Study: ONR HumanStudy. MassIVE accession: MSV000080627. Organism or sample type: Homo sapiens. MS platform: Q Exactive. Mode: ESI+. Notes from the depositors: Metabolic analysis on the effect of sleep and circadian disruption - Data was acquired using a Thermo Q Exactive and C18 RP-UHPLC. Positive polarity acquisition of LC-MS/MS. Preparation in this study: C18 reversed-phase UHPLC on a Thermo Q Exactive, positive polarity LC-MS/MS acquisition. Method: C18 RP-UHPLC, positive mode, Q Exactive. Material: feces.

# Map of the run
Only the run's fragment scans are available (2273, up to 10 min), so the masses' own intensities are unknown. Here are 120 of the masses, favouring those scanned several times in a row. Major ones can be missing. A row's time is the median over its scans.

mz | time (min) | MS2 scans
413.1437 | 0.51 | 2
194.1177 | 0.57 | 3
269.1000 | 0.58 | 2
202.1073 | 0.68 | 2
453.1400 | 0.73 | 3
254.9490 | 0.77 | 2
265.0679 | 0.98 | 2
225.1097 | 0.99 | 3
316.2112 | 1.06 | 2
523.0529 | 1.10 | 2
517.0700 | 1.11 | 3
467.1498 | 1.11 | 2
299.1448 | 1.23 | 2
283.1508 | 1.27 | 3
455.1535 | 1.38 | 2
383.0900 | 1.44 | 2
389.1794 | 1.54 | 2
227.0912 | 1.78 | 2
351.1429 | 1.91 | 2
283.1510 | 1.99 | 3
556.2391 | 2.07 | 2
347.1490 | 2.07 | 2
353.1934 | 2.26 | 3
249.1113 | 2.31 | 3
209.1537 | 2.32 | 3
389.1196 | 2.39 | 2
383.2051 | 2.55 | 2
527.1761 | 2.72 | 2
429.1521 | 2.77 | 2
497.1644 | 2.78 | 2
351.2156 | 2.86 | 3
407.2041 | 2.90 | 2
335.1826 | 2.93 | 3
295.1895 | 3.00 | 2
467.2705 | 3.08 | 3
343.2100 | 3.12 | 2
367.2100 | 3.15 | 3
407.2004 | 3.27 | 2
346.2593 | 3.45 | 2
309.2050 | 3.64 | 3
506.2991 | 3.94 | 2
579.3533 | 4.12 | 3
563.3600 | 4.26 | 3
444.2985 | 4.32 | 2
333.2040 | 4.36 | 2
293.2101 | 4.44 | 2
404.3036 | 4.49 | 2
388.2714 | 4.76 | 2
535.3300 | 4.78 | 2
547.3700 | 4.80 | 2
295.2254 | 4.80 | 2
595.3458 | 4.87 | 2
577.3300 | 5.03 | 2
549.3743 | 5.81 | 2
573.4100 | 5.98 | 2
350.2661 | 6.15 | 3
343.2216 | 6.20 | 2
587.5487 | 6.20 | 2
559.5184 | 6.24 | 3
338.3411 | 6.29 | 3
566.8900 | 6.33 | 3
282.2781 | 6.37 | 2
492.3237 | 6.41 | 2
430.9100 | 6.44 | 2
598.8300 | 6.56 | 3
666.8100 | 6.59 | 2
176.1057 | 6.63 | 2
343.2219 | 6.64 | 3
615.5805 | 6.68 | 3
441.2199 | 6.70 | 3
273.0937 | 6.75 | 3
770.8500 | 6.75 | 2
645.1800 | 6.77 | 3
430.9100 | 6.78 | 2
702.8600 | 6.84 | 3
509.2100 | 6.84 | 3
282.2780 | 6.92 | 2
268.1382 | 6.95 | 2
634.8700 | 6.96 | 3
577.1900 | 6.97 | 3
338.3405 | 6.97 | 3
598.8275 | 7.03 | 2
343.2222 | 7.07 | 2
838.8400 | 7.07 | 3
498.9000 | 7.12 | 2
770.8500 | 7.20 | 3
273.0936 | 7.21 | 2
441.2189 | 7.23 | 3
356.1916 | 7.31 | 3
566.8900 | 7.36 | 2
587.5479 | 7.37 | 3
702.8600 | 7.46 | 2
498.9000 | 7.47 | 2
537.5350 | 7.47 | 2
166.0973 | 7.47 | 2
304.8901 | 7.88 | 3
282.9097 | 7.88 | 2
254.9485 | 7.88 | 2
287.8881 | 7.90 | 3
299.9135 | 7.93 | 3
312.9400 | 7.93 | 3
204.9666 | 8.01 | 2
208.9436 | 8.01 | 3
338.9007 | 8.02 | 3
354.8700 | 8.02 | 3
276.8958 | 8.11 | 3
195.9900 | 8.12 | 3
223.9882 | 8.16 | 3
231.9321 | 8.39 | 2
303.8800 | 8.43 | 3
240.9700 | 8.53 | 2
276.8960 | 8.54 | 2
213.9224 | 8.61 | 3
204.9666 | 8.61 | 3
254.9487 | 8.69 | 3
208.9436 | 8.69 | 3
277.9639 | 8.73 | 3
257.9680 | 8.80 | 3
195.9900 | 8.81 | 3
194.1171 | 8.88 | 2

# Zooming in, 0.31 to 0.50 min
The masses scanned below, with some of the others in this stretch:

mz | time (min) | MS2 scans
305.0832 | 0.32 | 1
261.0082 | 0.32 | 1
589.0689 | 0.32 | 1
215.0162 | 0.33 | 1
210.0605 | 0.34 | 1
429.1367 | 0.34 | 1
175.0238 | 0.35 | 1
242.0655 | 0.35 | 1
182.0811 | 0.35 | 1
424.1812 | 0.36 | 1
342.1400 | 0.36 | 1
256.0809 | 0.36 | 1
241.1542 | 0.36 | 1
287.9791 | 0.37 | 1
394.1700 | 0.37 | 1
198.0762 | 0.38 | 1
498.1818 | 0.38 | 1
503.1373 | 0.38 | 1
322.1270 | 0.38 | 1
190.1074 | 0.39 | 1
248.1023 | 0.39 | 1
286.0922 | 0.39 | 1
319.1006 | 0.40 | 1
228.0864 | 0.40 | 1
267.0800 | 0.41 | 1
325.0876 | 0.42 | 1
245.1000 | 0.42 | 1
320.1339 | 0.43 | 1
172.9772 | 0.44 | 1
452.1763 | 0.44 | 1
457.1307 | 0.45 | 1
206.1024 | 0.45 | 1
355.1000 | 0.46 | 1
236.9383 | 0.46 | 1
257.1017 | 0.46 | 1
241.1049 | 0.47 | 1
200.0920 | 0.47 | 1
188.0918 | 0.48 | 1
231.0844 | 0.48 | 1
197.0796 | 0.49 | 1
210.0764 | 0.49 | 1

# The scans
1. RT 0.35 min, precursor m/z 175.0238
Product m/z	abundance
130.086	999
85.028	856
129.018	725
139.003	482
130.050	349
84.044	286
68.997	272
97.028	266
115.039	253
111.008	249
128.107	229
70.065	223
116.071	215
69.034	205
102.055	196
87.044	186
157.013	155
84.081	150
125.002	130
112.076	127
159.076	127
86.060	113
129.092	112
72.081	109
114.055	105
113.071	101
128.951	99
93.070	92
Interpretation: Losses from the precursor: H2O to 157.013, 2 H2O to 139.003, CH2O2 to 129.018, CH2O2 + H2O to 111.008. Low-mass fragments fit 115.039 C5H7O3+, 111.008 C5H3O3+, 87.044 C4H7O2+, 85.028 C4H5O2+.

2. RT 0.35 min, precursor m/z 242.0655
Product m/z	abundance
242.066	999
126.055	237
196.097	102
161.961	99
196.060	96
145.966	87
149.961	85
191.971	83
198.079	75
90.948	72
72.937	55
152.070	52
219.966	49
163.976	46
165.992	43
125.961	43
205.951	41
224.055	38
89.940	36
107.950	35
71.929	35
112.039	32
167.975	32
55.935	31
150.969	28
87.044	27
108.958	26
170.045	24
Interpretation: C10H12NO6+; most likely C10H11NO6 as [M+H]+. No structure assigned.

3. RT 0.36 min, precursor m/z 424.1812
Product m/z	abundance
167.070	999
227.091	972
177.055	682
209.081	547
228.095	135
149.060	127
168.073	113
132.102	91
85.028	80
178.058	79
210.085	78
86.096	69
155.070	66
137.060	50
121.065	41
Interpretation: C17H30NO11+; most likely C17H26O11 as [M+NH4]+. No structure assigned. (p = 0.98).
Chance of each structure for C17H26O11 [M+NH4]+:
COc1cc(C(O)C(O)CO)cc(OC)c1OC1OC(CO)C(O)C(O)C1O 0.15
COc1cc(C(O)C(CO)OC2OC(CO)C(O)C(O)C2O)cc(OC)c1O 0.13
COc1cc(C(OC2OC(CO)C(O)C(O)C2O)C(O)CO)cc(OC)c1O 0.12
COc1cc(C(O)C(O)COC2OC(CO)C(O)C(O)C2O)cc(OC)c1O 0.03
none of these 0.57
Annotated peaks:
227.091 C11H15O5+ (loss of C6H15NO6)
209.081 C11H13O4+
177.055 C10H9O3+
167.070 C9H11O3+
155.070 C8H11O3+
149.060 C9H9O2+
137.060 C8H9O2+
121.065 C8H9O+
85.028 C4H5O2+

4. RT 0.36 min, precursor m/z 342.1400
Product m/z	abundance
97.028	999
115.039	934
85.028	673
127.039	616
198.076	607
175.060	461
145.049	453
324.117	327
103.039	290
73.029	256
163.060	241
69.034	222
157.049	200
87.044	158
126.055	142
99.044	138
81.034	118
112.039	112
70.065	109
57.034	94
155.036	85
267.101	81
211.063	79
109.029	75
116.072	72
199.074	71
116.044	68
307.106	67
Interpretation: Ion formula C12H24NO10+; adduct and structure open. (p = 0.99).
Annotated peaks:
198.076 C9H12NO4+
175.060 C7H11O5+ (loss of C5H13NO5)
163.060 C6H11O5+ (loss of C6H13NO5)
157.049 C7H9O4+
145.049 C6H9O4+ (loss of C6H15NO6)
127.039 C6H7O3+
115.039 C5H7O3+
109.029 C6H5O2+
103.039 C4H7O3+
99.044 C5H7O2+
97.028 C5H5O2+
87.044 C4H7O2+
85.028 C4H5O2+
81.034 C5H5O+
73.029 C3H5O2+
69.034 C4H5O+
57.034 C3H5O+

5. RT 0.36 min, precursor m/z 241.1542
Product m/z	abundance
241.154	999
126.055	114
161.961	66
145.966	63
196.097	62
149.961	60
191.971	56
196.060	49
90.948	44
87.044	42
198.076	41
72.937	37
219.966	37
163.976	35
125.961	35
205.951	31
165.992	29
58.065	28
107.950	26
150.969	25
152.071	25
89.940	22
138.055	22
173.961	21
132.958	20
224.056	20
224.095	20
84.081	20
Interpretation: Best ion formula, uncertain: C12H21N2O3+. This scan alone may not settle the call.

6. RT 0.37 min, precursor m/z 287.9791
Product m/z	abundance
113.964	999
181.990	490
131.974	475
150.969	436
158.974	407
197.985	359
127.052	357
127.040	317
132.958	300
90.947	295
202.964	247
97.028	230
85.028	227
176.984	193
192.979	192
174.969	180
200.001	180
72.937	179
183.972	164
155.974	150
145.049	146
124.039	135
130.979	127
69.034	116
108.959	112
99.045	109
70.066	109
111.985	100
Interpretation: Reads as inorganic or metal-containing ion. (p = 0.80)

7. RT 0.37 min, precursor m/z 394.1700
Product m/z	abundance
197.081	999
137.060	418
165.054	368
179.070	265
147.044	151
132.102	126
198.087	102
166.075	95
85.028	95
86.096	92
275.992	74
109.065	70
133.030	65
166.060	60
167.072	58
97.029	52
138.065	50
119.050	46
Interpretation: C16H28NO10+; most likely C16H24O10 as [M+NH4]+. No structure assigned. (p = 0.99).
Chance of each structure for C16H24O10 [M+NH4]+:
Guaiacylglycerol 2-glucoside, COc1cc(C(O)C(CO)OC2OC(CO)C(O)C(O)C2O)ccc1O 0.06
COc1cc(C(O)C(O)CO)ccc1OC1OC(CO)C(O)C(O)C1O 0.06
none of these 0.88
Annotated peaks:
197.081 C10H13O4+ (loss of C6H15NO6)
179.070 C10H11O3+
165.054 C9H9O3+
147.044 C9H7O2+
137.060 C8H9O2+
119.050 C8H7O+
109.065 C7H9O+
97.029 C5H5O2+
85.028 C4H5O2+

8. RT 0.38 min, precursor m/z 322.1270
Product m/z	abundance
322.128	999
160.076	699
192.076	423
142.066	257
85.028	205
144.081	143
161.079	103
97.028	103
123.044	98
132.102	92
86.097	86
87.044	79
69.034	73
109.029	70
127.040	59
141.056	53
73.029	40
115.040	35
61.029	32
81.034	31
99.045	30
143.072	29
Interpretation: C16H20NO6+; most likely C16H19NO6 as [M+H]+. No structure assigned. This scan alone may not settle the call. (p = 0.74).
Annotated peaks:
322.128 C16H20NO6+ (precursor)
160.076 C10H10NO+ (loss of C6H10O5)
144.081 C10H10N+ (loss of C6H10O6)
142.066 C10H8N+ (loss of C6H12O6)
132.102 C6H14NO2+ (loss of C10H6O4)
127.040 C6H7O3+ (loss of C10H13NO3)
123.044 C7H7O2+ (loss of C9H13NO4)
115.040 C5H7O3+
109.029 C6H5O2+
99.045 C5H7O2+
97.028 C5H5O2+
87.044 C4H7O2+
86.097 C5H12N+
85.028 C4H5O2+
81.034 C5H5O+
73.029 C3H5O2+
69.034 C4H5O+
61.029 C2H5O2+

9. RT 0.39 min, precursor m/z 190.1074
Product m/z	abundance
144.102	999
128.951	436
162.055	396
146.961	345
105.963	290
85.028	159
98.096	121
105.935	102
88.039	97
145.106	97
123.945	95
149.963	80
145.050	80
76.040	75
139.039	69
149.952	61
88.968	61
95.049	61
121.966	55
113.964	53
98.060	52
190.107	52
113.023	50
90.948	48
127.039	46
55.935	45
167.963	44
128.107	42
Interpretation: Ion formula C8H16NO4+; adduct and structure open.

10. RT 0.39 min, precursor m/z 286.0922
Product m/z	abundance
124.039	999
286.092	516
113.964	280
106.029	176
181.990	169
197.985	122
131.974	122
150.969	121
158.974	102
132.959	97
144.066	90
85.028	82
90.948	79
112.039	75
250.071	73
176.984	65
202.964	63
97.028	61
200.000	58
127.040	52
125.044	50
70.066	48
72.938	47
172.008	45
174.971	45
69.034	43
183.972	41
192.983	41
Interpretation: C12H16NO7+; most likely C12H15NO7 as [M+H]+. No structure assigned. (p = 0.88).
Annotated peaks:
286.092 C12H16NO7+ (precursor)
250.071 C12H12NO5+ (loss of 2 H2O)
144.066 C6H10NO3+ (loss of C6H6O4)
127.040 C6H7O3+ (loss of C6H9NO4)
124.039 C6H6NO2+ (loss of C6H10O5)
112.039 C5H6NO2+ (loss of C7H10O5)
106.029 C6H4NO+ (loss of C6H12O6)
97.028 C5H5O2+ (loss of C7H11NO5)
85.028 C4H5O2+
70.066 C4H8N+
69.034 C4H5O+

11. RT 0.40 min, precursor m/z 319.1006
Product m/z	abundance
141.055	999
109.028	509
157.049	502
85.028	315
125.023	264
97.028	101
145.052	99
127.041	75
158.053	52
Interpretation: Losses from the precursor: C6H10O5 to 157.049. Low-mass fragments fit 85.028 C4H5O2+. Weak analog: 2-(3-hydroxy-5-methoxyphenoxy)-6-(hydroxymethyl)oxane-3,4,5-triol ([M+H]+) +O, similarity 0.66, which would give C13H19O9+.

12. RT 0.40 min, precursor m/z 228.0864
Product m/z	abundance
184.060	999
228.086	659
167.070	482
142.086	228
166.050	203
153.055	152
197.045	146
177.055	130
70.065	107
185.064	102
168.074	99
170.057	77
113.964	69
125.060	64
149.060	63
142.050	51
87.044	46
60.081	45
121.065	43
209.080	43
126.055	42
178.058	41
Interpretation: C10H14NO5+; most likely C10H13NO5 as [M+H]+. No structure assigned. (p = 0.82).
Annotated peaks:
228.086 C10H14NO5+ (precursor)
197.045 C9H9O5+ (loss of CH5N)
184.060 C8H10NO4+ (loss of C2H4O)
167.070 C9H11O3+ (loss of CH3NO2)
166.050 C8H8NO3+ (loss of C2H6O2)
153.055 C8H9O3+ (loss of C2H5NO2)
149.060 C9H9O2+ (loss of CH5NO3)
142.086 C7H12NO2+ (loss of C3H2O3)
142.050 C6H8NO3+ (loss of C4H6O2)
126.055 C6H8NO2+ (loss of C4H6O3)
125.060 C7H9O2+ (loss of C3H5NO3)
121.065 C8H9O+ (loss of C2H5NO4)
87.044 C4H7O2+ (loss of C6H7NO3)
70.065 C4H8N+ (loss of C6H6O5)
60.081 C3H10N+ (loss of C7H4O5)

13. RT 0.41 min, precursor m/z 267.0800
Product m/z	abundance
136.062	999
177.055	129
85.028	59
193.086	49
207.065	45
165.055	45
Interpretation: Tentative formulas, best first: C12H15N2O3S+ 0.77. If right, neutral C12H14N2O3S, [M+H]+. Under C12H15N2O3S+: assigned product ions: 193.086 C11H13O3+, 177.055 C10H9O3+, 165.055 C9H9O3+, 85.028 C4H5O2+.

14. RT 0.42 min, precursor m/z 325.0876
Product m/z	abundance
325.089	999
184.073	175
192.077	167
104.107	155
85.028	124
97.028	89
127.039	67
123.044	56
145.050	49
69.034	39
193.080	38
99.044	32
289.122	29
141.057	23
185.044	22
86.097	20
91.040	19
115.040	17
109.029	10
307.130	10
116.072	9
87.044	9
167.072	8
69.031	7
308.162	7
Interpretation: Low-mass fragments fit 116.072 C5H10NO2+, 104.107 C5H14NO+, 87.044 C4H7O2+, 86.097 C5H12N+, 85.028 C4H5O2+.

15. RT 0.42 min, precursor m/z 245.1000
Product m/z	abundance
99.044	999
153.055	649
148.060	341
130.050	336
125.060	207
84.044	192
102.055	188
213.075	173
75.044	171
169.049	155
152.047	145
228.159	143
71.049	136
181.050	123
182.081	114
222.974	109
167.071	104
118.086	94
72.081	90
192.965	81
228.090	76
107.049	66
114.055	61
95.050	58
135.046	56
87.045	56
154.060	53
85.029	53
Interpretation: Best ion formula, uncertain: C11H17O6+. (p = 0.59).
Annotated peaks:
213.075 C10H13O5+ (loss of CH4O)
181.050 C9H9O4+
169.049 C8H9O4+ (loss of C3H8O2)
167.071 C9H11O3+ (loss of C2H6O3)
153.055 C8H9O3+ (loss of C3H8O3)
135.046 C8H7O2+
125.060 C7H9O2+ (loss of C4H8O4)
107.049 C7H7O+ (loss of C4H10O5)
99.044 C5H7O2+ (loss of C6H10O4)
95.050 C6H7O+ (loss of C5H10O5)
87.045 C4H7O2+ (loss of C7H10O4)
85.029 C4H5O2+ (loss of C7H12O4)
75.044 C3H7O2+ (loss of C8H10O4)
71.049 C4H7O+ (loss of C7H10O5)

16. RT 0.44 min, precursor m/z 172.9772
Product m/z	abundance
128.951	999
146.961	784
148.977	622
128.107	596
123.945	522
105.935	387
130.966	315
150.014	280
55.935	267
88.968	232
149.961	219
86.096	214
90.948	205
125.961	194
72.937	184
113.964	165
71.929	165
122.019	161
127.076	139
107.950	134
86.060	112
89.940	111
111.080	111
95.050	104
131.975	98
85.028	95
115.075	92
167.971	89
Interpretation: Probably not a sample metabolite as such: iron adduct ion, FeC4H7NO3+. (p = 0.96)

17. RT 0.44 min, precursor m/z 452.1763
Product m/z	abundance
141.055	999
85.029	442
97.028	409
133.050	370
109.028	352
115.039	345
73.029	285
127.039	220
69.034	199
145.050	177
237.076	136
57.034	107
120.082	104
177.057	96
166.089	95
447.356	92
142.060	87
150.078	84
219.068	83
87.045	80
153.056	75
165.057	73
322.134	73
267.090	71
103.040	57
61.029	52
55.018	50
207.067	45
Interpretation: C18H30NO12+; most likely C18H26O12 as [M+NH4]+. No structure assigned. (p = 0.95).
Annotated peaks:
237.076 C12H13O5+
145.050 C6H9O4+
141.055 C7H9O3+
133.050 C5H9O4+
127.039 C6H7O3+
115.039 C5H7O3+
109.028 C6H5O2+
103.040 C4H7O3+
97.028 C5H5O2+
87.045 C4H7O2+
85.029 C4H5O2+
73.029 C3H5O2+
69.034 C4H5O+
61.029 C2H5O2+
57.034 C3H5O+
55.018 C3H3O+

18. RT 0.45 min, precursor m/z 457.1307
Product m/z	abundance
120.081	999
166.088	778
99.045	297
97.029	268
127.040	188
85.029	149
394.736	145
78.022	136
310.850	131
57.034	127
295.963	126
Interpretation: Elutes with scan 17, and together they fit one molecule, C18H26O12, as [M+NH4]+ there and [M+Na]+ here. Going by this scan only: Low-mass fragments fit 120.081 C8H10N+, 85.029 C4H5O2+, 57.034 C3H5O+.

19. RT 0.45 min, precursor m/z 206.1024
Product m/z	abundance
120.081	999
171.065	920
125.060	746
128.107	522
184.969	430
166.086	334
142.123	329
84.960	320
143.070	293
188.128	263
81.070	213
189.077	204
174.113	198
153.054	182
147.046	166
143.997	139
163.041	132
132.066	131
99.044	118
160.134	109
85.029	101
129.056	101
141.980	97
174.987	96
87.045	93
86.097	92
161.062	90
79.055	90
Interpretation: Ion formula C8H16NO5+; adduct and structure open. (p = 0.99).
Annotated peaks:
189.077 C8H13O5+ (loss of NH3)
171.065 C8H11O4+ (loss of H2O + NH3)
153.054 C8H9O3+ (loss of 2 H2O + NH3)
143.070 C7H11O3+ (loss of CH5NO2)
129.056 C6H9O3+ (loss of C2H7NO2)
125.060 C7H9O2+
99.044 C5H7O2+ (loss of C3H9NO3)
87.045 C4H7O2+ (loss of C4H9NO3)
85.029 C4H5O2+ (loss of C4H11NO3)
81.070 C6H9+ (loss of C2H7NO5)
79.055 C6H7+

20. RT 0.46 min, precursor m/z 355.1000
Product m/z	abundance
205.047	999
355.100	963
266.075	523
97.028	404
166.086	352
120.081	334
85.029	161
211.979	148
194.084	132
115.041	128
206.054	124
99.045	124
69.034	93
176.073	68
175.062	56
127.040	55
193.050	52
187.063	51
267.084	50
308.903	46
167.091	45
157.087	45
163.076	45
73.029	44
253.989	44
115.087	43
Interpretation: Low-mass fragments fit 120.081 C8H10N+, 85.029 C4H5O2+.

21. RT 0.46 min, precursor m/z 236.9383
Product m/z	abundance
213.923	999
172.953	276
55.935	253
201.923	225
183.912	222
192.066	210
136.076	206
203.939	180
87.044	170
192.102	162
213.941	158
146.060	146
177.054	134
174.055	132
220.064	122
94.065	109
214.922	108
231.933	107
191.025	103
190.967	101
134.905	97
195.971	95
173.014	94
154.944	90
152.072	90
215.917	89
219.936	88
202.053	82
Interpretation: No confident match or formula.

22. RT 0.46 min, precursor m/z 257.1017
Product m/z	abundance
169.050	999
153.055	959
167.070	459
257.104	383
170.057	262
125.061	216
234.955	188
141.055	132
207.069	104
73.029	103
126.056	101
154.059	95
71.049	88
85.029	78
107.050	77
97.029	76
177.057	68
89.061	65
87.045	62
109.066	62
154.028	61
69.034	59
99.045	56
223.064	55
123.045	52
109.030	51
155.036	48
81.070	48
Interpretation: C12H17O6+; most likely C12H16O6 as [M+H]+. No structure assigned. (p = 0.79).
Annotated peaks:
257.104 C12H17O6+ (precursor)
169.050 C8H9O4+ (loss of C4H8O2)
167.070 C9H11O3+ (loss of C3H6O3)
153.055 C8H9O3+ (loss of C4H8O3)
141.055 C7H9O3+ (loss of C5H8O3)
123.045 C7H7O2+ (loss of C5H10O4)
109.066 C7H9O+ (loss of C5H8O5)
109.030 C6H5O2+ (loss of C6H12O4)
107.050 C7H7O+ (loss of C5H10O5)
99.045 C5H7O2+ (loss of C7H10O4)
97.029 C5H5O2+ (loss of C7H12O4)
89.061 C4H9O2+ (loss of C8H8O4)
87.045 C4H7O2+ (loss of C8H10O4)
85.029 C4H5O2+ (loss of C8H12O4)
81.070 C6H9+ (loss of C6H8O6)
73.029 C3H5O2+ (loss of C9H12O4)
71.049 C4H7O+ (loss of C8H10O5)
69.034 C4H5O+ (loss of C8H12O5)

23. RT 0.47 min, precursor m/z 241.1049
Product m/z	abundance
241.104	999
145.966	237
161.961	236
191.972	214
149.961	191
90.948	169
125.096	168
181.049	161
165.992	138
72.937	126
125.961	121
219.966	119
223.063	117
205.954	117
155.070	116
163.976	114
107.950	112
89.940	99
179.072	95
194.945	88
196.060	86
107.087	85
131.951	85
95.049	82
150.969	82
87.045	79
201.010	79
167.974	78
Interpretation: Low-mass fragments fit 87.045 C4H7O2+.

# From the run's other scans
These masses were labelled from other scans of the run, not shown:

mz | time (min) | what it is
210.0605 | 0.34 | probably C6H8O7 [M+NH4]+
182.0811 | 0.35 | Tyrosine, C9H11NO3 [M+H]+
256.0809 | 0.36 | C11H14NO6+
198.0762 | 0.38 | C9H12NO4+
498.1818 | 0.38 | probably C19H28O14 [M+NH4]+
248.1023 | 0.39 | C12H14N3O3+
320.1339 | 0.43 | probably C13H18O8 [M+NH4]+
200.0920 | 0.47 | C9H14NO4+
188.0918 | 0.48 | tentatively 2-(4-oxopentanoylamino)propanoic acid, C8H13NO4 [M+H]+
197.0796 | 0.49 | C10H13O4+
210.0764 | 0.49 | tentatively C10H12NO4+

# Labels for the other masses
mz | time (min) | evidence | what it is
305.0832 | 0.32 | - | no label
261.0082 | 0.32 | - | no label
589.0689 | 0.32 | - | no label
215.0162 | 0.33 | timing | probably [M+Na]+ of the molecule that gives 210.0605 (C6H8O7)
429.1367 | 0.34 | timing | probably [M+Na]+ of the molecule that gives 424.1812 (C17H26O11)
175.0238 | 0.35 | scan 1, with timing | probably [M+H-H2O]+ of the molecule that gives 210.0605 (C6H8O7)
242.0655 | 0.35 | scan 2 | probably C10H11NO6 [M+H]+
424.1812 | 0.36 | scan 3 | probably C17H26O11 [M+NH4]+
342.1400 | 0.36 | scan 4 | C12H24NO10+
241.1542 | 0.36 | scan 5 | tentatively C12H21N2O3+
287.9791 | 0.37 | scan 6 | probably an inorganic or metal-containing ion
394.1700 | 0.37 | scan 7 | probably C16H24O10 [M+NH4]+
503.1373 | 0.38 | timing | probably [M+Na]+ of the molecule that gives 498.1818 (C19H28O14)
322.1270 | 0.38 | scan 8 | probably C16H19NO6 [M+H]+
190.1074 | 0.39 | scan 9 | probably C8H16NO4+
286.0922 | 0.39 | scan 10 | probably C12H15NO7 [M+H]+
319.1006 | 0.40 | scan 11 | no label
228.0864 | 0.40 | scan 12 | probably C10H13NO5 [M+H]+
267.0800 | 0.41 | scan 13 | no label
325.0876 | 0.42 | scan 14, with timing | probably [M+Na]+ of the molecule that gives 320.1339 (C13H18O8)
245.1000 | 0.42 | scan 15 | tentatively C11H17O6+
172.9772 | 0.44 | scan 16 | probably an iron adduct ion
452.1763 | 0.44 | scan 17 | probably C18H26O12 [M+NH4]+
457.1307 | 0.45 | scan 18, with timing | probably [M+Na]+ of the molecule that gives 452.1763 (C18H26O12)
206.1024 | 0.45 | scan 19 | C8H16NO5+
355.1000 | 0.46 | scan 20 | no label
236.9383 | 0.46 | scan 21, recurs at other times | no label (perhaps background, or a peak's tail)
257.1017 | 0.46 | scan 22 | probably C12H16O6 [M+H]+
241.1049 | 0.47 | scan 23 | no label
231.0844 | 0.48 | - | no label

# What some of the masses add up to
- At 0.34 min, 3 masses probably come from one molecule, C6H8O7: 210.0605 [M+NH4]+, 215.0162 [M+Na]+ and 175.0238 [M+H-H2O]+.
- At 0.36 min, 2 masses probably come from one molecule, C17H26O11: 424.1812 [M+NH4]+ and 429.1367 [M+Na]+.
- At 0.38 min, 2 masses probably come from one molecule, C19H28O14: 498.1818 [M+NH4]+ and 503.1373 [M+Na]+.
- At 0.43 min, 2 masses probably come from one molecule, C13H18O8: 320.1339 [M+NH4]+ and 325.0876 [M+Na]+.
- At 0.44 min, 2 masses probably come from one molecule, C18H26O12: 452.1763 [M+NH4]+ and 457.1307 [M+Na]+.